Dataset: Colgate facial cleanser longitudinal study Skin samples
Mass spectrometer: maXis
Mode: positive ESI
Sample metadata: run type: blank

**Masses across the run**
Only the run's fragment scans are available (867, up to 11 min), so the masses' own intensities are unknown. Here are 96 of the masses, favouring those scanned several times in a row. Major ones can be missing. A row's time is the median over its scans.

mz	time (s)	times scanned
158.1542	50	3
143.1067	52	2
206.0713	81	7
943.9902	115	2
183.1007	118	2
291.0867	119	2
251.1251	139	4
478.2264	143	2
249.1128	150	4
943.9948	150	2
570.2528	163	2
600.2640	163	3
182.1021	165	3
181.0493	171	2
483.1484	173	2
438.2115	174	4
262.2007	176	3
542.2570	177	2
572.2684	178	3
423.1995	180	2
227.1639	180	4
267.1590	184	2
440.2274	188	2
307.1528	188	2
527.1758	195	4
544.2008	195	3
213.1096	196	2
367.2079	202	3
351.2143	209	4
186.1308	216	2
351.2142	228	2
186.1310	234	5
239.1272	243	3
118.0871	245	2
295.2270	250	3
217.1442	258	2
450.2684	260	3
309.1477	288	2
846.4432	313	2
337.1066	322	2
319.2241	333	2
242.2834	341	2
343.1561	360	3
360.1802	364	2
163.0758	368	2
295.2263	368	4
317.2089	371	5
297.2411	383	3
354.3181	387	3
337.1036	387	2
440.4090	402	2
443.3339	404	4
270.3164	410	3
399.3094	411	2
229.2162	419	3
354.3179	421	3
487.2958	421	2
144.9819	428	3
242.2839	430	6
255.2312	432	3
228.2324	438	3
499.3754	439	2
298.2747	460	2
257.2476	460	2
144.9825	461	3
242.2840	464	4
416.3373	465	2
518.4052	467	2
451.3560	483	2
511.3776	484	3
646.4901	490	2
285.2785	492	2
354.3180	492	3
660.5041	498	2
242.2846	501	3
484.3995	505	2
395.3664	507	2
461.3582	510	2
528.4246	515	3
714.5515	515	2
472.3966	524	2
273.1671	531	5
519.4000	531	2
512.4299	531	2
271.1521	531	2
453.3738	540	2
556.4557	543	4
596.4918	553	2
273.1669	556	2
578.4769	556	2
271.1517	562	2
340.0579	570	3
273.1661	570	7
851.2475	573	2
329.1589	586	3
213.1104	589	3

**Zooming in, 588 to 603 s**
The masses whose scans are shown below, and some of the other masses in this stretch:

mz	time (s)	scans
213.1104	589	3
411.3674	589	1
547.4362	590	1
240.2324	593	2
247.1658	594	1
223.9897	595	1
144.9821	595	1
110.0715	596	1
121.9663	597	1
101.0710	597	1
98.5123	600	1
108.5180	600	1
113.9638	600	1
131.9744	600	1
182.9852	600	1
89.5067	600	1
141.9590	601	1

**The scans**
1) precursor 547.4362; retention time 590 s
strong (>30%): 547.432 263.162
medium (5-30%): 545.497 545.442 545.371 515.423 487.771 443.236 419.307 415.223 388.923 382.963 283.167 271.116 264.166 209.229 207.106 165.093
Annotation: Ion formula probably C34H59O5+.

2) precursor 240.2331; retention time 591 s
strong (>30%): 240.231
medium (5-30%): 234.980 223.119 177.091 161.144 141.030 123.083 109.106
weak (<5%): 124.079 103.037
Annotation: Ion formula probably C15H30NO+. This scan alone may not settle the call.

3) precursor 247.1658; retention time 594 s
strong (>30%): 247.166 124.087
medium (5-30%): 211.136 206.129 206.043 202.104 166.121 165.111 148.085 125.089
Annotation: Ion formula C12H19N6+; adduct and structure open. This scan alone may not settle the call.
Peak formulas, by exact mass:
- 247.166 C12H19N6+ (precursor)
- 124.087 C6H10N3+

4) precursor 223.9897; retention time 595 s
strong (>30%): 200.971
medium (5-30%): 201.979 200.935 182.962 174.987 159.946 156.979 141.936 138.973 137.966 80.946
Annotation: Reads as inorganic or metal-containing ion.

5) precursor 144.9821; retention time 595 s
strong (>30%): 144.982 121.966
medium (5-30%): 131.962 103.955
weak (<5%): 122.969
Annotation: Reads as inorganic or metal-containing ion.

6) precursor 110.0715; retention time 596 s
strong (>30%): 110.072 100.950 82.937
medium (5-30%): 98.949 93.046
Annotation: Likely formula C5H7N3 ([M+H]+, ion C5H8N3+). Much of the strong signal is not assigned to this ion.

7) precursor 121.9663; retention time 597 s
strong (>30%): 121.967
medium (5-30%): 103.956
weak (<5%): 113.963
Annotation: Reads as inorganic or metal-containing ion.

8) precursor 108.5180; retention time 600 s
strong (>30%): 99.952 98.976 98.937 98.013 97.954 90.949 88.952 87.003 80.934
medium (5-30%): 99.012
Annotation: Reads as inorganic or metal-containing ion. This scan alone may not settle the call.

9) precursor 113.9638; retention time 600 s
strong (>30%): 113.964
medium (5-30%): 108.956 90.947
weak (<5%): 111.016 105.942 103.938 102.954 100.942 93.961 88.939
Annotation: Reads as inorganic or metal-containing ion.

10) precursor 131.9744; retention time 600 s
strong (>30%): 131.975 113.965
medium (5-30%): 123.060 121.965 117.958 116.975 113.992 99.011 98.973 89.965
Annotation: Reads as iron adduct ion (FeC2H6NO2+). This scan alone may not settle the call.

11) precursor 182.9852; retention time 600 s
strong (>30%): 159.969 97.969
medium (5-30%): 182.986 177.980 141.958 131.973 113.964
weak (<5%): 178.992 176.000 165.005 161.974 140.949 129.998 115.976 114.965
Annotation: Reads as inorganic or metal-containing ion.

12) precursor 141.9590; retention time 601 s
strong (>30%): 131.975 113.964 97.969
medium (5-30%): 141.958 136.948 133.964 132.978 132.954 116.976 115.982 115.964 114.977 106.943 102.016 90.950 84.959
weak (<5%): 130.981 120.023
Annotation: Reads as inorganic or metal-containing ion.

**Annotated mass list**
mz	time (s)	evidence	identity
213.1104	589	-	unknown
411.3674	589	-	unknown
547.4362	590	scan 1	tentatively C34H59O5+
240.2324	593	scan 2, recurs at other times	tentatively C15H30NO+ (perhaps background, or a peak's tail)
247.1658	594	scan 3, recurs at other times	probably C12H19N6+ (perhaps background, or a peak's tail)
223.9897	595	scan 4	probably an inorganic or metal-containing ion
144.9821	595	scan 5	probably an inorganic or metal-containing ion
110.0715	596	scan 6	probably C5H7N3 [M+H]+ (the spectrum may be mixed)
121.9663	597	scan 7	probably an inorganic or metal-containing ion
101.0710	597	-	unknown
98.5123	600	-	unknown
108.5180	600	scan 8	probably an inorganic or metal-containing ion
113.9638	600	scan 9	probably an inorganic or metal-containing ion
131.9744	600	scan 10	probably an iron adduct ion
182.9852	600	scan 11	probably an inorganic or metal-containing ion
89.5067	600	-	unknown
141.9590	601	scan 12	probably an inorganic or metal-containing ion